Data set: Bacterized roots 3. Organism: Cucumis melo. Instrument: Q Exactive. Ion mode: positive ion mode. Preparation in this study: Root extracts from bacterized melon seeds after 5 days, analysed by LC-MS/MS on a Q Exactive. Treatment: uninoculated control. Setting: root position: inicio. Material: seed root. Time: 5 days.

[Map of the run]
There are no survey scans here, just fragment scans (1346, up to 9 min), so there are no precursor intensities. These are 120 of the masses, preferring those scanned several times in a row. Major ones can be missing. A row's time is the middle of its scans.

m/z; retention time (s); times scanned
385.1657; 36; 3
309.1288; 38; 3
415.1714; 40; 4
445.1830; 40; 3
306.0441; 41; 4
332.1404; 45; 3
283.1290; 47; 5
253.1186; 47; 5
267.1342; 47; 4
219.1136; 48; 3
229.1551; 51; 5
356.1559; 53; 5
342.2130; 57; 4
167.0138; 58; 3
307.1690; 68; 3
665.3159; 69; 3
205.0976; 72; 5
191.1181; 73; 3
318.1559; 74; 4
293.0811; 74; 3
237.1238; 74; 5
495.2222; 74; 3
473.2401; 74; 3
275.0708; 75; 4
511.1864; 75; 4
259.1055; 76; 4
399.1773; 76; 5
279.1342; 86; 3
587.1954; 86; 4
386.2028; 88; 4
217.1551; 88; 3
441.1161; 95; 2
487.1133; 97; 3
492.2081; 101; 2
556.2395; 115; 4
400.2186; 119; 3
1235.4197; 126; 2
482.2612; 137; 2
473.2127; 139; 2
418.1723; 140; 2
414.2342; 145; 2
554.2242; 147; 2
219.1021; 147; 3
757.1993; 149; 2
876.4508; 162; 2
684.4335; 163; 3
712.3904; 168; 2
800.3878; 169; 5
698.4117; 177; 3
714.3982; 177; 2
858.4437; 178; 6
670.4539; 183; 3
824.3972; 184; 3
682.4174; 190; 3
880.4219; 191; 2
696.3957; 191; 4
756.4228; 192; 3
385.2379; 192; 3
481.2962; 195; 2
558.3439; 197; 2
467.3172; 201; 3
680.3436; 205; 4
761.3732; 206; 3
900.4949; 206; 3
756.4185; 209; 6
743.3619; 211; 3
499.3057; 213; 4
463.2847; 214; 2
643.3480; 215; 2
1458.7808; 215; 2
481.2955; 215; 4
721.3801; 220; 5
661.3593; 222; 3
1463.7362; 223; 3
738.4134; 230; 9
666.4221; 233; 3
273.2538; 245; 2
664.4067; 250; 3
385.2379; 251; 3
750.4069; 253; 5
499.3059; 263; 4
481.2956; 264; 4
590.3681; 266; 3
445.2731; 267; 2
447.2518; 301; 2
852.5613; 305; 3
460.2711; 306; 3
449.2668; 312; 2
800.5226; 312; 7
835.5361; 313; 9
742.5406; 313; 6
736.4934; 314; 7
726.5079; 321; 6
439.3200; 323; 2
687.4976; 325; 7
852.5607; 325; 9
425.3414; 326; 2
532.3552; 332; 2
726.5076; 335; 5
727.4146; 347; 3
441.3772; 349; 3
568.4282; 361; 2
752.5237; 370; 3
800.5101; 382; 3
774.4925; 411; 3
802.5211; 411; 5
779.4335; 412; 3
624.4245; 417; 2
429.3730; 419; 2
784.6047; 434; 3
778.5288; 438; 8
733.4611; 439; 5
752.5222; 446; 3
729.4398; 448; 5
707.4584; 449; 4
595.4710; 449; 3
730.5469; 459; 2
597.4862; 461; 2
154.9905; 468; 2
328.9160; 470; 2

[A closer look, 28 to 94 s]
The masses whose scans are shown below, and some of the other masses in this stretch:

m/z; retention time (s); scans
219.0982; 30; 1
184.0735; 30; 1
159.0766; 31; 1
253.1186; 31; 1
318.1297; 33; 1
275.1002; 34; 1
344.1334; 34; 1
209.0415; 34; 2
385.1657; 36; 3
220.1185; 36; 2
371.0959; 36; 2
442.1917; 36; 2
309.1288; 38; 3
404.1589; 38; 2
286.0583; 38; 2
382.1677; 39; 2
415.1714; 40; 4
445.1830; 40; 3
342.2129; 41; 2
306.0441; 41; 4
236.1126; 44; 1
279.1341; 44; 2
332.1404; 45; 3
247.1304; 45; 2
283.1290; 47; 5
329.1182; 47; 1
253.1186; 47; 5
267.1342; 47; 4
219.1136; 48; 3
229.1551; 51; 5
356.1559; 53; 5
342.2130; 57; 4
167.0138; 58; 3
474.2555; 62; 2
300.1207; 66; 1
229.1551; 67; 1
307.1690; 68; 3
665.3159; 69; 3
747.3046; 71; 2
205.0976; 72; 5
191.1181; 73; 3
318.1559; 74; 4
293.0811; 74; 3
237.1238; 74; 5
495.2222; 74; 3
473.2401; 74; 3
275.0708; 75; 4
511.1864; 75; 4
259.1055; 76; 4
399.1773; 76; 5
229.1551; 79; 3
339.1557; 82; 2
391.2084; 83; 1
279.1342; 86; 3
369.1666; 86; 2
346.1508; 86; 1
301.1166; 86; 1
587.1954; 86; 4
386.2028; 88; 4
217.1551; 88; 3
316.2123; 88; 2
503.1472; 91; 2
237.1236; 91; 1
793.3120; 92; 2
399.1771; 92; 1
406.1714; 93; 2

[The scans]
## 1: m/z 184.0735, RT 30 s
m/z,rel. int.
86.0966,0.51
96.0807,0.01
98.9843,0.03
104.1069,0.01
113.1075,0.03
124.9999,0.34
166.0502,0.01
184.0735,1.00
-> C5H15NO4P, seen as [M]+; assigned to Phosphocholine, C[N+](C)(C)CCOP(=O)([O-])O.
Structure candidates for C5H14NO4P [M]+, most likely first: Phosphocholine, C[N+](C)(C)CCOP(=O)([O-])O (96%); not listed (4%)

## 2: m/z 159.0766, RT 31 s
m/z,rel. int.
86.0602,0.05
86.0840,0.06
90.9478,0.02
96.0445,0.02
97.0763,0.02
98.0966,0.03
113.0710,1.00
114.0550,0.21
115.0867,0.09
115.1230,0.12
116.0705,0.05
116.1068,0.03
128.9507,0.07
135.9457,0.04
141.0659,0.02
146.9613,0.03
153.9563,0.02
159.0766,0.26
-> Composition C6H11N2O3+; not identified further.

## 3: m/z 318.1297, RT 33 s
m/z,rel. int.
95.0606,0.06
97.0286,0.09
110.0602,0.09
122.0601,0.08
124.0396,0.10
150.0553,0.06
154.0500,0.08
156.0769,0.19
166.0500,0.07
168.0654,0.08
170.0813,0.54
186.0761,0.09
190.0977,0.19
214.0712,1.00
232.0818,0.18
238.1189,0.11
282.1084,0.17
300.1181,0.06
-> Ion C12H20N3O7+, likely [M+H]+ of C12H19N3O7; structure open.

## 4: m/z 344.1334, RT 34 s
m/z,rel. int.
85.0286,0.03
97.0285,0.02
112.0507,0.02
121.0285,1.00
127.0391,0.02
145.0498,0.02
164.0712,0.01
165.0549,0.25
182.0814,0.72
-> Ion C15H22NO8+, likely [M+H]+ of C15H21NO8; structure open.
Structure candidates for C15H21NO8 [M+H]+, most likely first: O=C(NCCO)c1ccccc1OC1OC(CO)C(O)C(O)C1O (in silico) (11%); not listed (89%)

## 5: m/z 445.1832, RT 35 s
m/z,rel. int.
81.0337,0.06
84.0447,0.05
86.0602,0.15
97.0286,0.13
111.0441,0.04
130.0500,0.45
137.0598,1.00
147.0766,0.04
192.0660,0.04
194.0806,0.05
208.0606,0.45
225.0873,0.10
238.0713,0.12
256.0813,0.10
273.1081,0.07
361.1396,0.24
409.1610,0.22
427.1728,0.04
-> Ion C19H29N2O10+, likely [M+H]+ of C19H28N2O10; structure open.
Structure candidates for C19H28N2O10 [M+H]+, most likely first: O=C(CCC(NCC(=O)C(O)C(O)C(O)CO)C(=O)O)NCCc1ccc(O)c(O)c1 (in silico) (8%); NC(=O)CCC(NCC1(O)OCC(O)C(O)C1O)C(=O)OCCc1ccc(O)c(O)c1 (in silico) (6%); not listed (86%)

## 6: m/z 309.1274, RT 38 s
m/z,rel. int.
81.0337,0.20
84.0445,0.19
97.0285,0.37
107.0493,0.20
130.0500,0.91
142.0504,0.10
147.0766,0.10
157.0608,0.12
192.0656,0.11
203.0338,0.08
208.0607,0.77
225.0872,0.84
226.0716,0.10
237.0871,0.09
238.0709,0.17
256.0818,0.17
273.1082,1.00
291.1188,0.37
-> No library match. No confident formula. Small ions: 130.0500 C5H8NO3+, 107.0493 C7H7O+, 97.0285 C5H5O2+, 84.0445 C4H6NO+, 81.0337 C5H5O+.

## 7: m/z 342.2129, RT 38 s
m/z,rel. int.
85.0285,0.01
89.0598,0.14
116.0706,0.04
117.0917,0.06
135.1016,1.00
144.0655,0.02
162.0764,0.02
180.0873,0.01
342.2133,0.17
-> Formula only (level 4): C14H28O8, [M+NH4]+.

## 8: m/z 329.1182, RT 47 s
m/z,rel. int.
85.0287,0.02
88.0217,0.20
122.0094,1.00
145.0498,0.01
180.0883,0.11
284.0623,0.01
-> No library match. No confident formula.

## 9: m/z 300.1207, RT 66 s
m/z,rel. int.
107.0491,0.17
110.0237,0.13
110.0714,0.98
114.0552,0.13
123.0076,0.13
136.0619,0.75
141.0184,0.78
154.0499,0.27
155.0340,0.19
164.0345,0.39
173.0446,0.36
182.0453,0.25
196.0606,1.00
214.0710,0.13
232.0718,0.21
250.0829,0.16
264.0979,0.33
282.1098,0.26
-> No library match. Formula candidates: C12H18N3O6+ 0.47. Neutral losses: H2O to 282.1098. Small ions: 154.0499 C7H8NO3+, 141.0184 C6H5O4+, 136.0619 C5H6N5+, 110.0714 C5H8N3+, 107.0491 C7H7O+.

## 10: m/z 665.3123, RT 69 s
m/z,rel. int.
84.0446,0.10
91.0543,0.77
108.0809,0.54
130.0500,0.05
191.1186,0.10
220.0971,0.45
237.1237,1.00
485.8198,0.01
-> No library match. Formula candidates: C29H49N2O15+ 0.12. Small ions: 108.0809 C7H10N+, 91.0543 C7H7+, 84.0446 C4H6NO+.

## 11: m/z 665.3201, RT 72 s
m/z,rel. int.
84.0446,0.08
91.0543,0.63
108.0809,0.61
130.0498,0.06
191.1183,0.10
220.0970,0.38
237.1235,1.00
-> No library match. No confident formula. Small ions: 130.0498 C5H8NO3+, 108.0809 C7H10N+, 91.0543 C7H7+, 84.0446 C4H6NO+.

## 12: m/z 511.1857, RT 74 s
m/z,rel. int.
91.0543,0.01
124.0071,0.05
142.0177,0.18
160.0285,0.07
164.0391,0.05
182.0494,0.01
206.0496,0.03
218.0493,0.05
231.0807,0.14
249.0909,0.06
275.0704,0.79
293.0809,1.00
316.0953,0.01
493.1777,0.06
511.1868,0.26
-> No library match. Formula candidates: C26H33NaO7P+ 0.31.

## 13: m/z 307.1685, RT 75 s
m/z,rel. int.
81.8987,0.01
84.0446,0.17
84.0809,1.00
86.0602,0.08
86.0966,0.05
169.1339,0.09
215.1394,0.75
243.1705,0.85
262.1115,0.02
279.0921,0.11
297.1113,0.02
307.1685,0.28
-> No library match. Formula candidates: C13H27N2O4S+ 0.67. The first would be C13H26N2O4S as [M+H]+. Small ions: 169.1339 C9H17N2O+, 86.0966 C5H12N+, 86.0602 C4H8NO+, 84.0809 C5H10N+, 84.0446 C4H6NO+.

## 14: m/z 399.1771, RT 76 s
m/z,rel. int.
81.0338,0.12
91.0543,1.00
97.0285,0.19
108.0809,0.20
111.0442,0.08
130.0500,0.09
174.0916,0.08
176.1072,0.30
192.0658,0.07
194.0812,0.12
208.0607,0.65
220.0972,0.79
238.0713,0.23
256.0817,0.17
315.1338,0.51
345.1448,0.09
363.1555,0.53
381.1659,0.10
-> Likely metal adduct ion.

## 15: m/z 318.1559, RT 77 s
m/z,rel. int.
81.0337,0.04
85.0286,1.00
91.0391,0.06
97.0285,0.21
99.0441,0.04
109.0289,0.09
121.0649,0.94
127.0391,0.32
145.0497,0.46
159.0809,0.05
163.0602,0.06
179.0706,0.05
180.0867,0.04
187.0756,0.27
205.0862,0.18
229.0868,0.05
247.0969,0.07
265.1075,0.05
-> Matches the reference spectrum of Salidroside. Formula C14H20O7, ion [M+NH4]+, structure OCC1OC(OCCc2ccc(O)cc2)C(O)C(O)C1O. The isomer 2-[4-(2-hydroxyethyl)phenoxy]-6-(hydroxymethyl)oxane-3,4,5-triol (OCCc1ccc(OC2OC(CO)C(O)C(O)C2O)cc1) fits about as well.

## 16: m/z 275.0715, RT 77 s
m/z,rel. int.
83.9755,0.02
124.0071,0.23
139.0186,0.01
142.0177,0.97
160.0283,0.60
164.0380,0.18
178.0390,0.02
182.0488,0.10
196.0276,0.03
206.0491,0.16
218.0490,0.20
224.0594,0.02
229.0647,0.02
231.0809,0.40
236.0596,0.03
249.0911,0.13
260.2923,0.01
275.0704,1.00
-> Reads as calcium adduct ion (CaC12H15N2O3+).

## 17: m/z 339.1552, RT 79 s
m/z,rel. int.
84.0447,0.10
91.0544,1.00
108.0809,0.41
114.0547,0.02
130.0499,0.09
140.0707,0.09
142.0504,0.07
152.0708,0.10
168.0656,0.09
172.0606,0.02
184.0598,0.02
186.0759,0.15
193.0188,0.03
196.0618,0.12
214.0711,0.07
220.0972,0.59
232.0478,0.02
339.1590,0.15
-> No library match. Formula candidates: C16H23N2O6+ 0.41. Small ions: 168.0656 C8H10NO3+, 152.0708 C8H10NO2+, 108.0809 C7H10N+, 91.0544 C7H7+, 84.0447 C4H6NO+.

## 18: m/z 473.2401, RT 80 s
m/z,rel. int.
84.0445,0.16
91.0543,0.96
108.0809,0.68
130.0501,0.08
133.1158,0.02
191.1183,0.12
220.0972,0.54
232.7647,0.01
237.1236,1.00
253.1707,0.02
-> Composition C24H33N4O6+; not identified further.

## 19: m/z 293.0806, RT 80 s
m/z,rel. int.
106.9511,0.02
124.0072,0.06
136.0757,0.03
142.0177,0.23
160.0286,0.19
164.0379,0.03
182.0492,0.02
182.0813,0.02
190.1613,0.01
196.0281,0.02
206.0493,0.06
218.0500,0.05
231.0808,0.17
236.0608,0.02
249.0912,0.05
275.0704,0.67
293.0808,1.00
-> Reads as calcium adduct ion (CaC12H17N2O4+).

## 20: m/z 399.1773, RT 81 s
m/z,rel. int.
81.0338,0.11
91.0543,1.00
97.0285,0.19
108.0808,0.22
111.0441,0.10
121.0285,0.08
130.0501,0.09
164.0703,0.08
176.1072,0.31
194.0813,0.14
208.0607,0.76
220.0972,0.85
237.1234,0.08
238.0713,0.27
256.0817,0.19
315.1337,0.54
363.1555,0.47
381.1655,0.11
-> Likely metal adduct ion.

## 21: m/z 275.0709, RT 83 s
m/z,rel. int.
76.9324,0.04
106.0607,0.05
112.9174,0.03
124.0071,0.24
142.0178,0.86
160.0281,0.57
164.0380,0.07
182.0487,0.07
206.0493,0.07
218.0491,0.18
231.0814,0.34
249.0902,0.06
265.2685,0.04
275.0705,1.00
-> Reads as calcium adduct ion (CaC12H15N2O3+).

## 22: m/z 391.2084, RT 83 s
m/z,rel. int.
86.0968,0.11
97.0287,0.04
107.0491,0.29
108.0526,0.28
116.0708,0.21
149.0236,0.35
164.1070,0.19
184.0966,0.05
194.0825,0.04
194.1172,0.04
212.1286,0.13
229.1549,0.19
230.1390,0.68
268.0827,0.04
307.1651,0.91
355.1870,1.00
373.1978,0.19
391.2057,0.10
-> Ion C17H31N2O8+, likely [M+H]+ of C17H30N2O8; structure open. Likely class: Carboxylic acids and derivatives.
Structure candidates for C17H30N2O8 [M+H]+, most likely first: CC(C)CC(NCC(=O)C(O)C(O)C(O)CO)C(=O)N1CCCC1C(=O)O (in silico) (15%); not listed (85%)

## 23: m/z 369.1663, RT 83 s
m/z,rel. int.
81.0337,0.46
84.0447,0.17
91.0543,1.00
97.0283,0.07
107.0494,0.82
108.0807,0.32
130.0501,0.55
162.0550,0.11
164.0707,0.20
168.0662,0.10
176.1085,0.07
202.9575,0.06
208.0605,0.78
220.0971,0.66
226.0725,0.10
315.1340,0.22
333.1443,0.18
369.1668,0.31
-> Ion C17H25N2O7+, likely [M+H]+ of C17H24N2O7; structure open.

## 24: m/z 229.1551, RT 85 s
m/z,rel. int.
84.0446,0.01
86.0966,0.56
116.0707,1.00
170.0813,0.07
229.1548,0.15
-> Tentatively H-Ile-Pro-OH, CCC(C)C(N)C(=O)N1CCCC1C(=O)O or a related isomer (C11H20N2O3, [M+H]+).
Structure candidates for C11H20N2O3 [M+H]+, most likely first: H-Ile-Pro-OH, CCC(C)C(N)C(=O)N1CCCC1C(=O)O (18%); Leucylproline, CC(C)CC(N)C(=O)N1CCCC1C(=O)O (14%); not listed (68%)

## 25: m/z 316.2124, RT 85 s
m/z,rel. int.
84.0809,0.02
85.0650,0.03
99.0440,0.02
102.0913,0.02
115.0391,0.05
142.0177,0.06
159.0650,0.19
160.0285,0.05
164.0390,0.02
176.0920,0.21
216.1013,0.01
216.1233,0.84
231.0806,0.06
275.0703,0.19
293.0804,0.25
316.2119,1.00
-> Tentatively COC(=O)CCC(=O)OCCN1C(C)(C)CC(O)CC1(C)C (C16H29NO5, [M+H]+).
Structure candidates for C16H29NO5 [M+H]+, most likely first: COC(=O)CCC(=O)OCCN1C(C)(C)CC(O)CC1(C)C (62%); C=C(CC(=O)OC)OOCCN1C(C)(C)CC(O)CC1(C)C (6%); COC(=O)CCC(=O)OCCN1C(C)(C)CCC(O)C1(C)C (3%); not listed (29%)

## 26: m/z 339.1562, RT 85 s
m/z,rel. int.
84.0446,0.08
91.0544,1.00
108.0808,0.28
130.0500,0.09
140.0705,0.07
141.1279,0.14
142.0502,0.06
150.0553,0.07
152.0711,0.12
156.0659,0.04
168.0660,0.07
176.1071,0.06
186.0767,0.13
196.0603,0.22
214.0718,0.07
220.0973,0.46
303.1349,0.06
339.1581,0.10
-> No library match. Formula candidates: C16H23N2O6+ 0.53. The first would be C16H22N2O6 as [M+H]+. Small ions: 152.0711 C8H10NO2+, 141.1279 C9H17O+, 130.0500 C5H8NO3+, 108.0808 C7H10N+, 91.0544 C7H7+.

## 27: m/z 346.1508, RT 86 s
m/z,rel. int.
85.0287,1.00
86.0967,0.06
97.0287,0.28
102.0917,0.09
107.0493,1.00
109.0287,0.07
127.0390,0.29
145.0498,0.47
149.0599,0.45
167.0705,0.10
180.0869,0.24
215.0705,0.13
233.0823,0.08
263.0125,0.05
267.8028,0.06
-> Composition C15H24NO8+; not identified further.

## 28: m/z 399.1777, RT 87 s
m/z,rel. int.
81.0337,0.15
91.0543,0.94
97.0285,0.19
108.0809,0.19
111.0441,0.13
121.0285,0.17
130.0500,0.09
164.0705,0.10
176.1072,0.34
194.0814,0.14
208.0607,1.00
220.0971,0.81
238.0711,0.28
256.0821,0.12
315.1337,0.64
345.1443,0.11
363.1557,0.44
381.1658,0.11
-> Likely metal adduct ion.

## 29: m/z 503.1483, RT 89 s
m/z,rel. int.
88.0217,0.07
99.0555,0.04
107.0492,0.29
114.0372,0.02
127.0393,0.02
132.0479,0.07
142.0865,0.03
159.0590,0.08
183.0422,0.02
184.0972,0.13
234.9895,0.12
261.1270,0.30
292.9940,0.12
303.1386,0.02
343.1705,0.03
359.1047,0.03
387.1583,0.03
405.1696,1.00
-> Tentative composition C17H32N2O11PS+. This scan alone may not settle the call.

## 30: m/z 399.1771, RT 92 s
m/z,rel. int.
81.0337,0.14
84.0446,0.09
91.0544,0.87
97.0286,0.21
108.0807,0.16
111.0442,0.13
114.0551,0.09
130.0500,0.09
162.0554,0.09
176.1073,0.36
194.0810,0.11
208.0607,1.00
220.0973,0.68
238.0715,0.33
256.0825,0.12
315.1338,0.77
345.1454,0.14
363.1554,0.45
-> Likely metal adduct ion.

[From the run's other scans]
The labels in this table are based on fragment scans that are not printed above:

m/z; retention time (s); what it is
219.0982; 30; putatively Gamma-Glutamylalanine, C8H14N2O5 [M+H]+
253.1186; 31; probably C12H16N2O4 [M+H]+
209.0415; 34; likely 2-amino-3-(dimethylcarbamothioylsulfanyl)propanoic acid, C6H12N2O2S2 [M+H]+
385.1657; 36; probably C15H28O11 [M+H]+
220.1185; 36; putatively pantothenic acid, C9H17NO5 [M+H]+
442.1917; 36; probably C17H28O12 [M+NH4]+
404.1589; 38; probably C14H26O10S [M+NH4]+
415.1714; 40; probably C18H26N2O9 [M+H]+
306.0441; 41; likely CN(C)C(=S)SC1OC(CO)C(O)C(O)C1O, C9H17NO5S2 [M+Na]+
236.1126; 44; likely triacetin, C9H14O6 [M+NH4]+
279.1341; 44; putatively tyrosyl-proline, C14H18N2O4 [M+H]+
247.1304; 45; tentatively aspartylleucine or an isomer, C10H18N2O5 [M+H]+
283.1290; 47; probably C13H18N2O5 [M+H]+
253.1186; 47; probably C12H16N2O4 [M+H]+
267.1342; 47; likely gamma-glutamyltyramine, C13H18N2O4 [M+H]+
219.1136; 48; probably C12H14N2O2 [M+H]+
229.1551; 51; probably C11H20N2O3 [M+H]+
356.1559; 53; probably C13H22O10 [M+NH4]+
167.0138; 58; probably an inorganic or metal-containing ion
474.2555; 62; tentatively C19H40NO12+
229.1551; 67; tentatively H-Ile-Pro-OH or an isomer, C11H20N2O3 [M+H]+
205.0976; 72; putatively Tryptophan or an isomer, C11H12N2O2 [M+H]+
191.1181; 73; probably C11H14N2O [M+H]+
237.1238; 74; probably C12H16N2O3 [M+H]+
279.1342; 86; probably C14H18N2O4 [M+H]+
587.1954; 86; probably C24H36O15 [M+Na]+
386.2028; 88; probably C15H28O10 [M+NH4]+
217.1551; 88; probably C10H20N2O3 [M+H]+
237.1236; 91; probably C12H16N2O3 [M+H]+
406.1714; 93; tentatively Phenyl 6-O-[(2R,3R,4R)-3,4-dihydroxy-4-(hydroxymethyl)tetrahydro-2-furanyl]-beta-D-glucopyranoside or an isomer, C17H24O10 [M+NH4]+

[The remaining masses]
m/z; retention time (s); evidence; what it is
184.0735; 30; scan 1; Phosphocholine, C5H15NO4P [M]+
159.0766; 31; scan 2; C6H11N2O3+
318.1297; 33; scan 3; probably C12H19N3O7 [M+H]+
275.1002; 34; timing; probably [M+Na]+ of the molecule that gives 253.1186 (C12H16N2O4)
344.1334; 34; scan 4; probably C15H21NO8 [M+H]+
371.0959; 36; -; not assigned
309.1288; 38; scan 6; not assigned
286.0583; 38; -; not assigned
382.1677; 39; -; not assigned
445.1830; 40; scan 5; probably C19H28N2O10 [M+H]+
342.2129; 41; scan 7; probably C14H28O8 [M+NH4]+
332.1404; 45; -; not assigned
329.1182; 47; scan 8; not assigned
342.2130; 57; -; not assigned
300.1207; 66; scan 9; not assigned
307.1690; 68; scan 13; not assigned
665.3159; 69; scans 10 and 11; not assigned
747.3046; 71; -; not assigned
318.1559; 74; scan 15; putatively Salidroside or an isomer, C14H20O7 [M+NH4]+
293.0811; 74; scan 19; probably a calcium adduct ion
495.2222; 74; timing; probably [2M+Na]+ of the molecule that gives 237.1238 (C12H16N2O3)
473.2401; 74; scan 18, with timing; probably [2M+H]+ of the molecule that gives 237.1238 (C12H16N2O3)
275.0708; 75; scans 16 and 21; probably a calcium adduct ion
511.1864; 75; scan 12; not assigned
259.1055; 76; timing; probably [M+Na]+ of the molecule that gives 237.1238 (C12H16N2O3)
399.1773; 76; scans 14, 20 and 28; probably a metal adduct ion
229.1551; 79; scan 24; tentatively H-Ile-Pro-OH or an isomer, C11H20N2O3 [M+H]+
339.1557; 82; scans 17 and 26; not assigned
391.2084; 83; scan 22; probably C17H30N2O8 [M+H]+
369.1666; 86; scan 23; probably C17H24N2O7 [M+H]+
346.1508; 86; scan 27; C15H24NO8+
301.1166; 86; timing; probably [M+Na]+ of the molecule that gives 279.1342 (C14H18N2O4)
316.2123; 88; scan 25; tentatively COC(=O)CCC(=O)OCCN1C(C)(C)CC(O)CC1(C)C, C16H29NO5 [M+H]+, usually a lab contaminant
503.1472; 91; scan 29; tentatively C17H32N2O11PS+
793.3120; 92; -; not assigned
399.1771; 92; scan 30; probably a metal adduct ion

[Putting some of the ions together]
- At 31 s, 2 masses probably come from one molecule, C12H16N2O4: 253.1186 [M+H]+ and 275.1002 [M+Na]+.
- At 74 s, 4 masses probably come from one molecule, C12H16N2O3: 237.1238 [M+H]+, 259.1055 [M+Na]+, 473.2401 [2M+H]+ and 495.2222 [2M+Na]+.
- At 86 s, 2 masses probably come from one molecule, C14H18N2O4: 279.1342 [M+H]+ and 301.1166 [M+Na]+.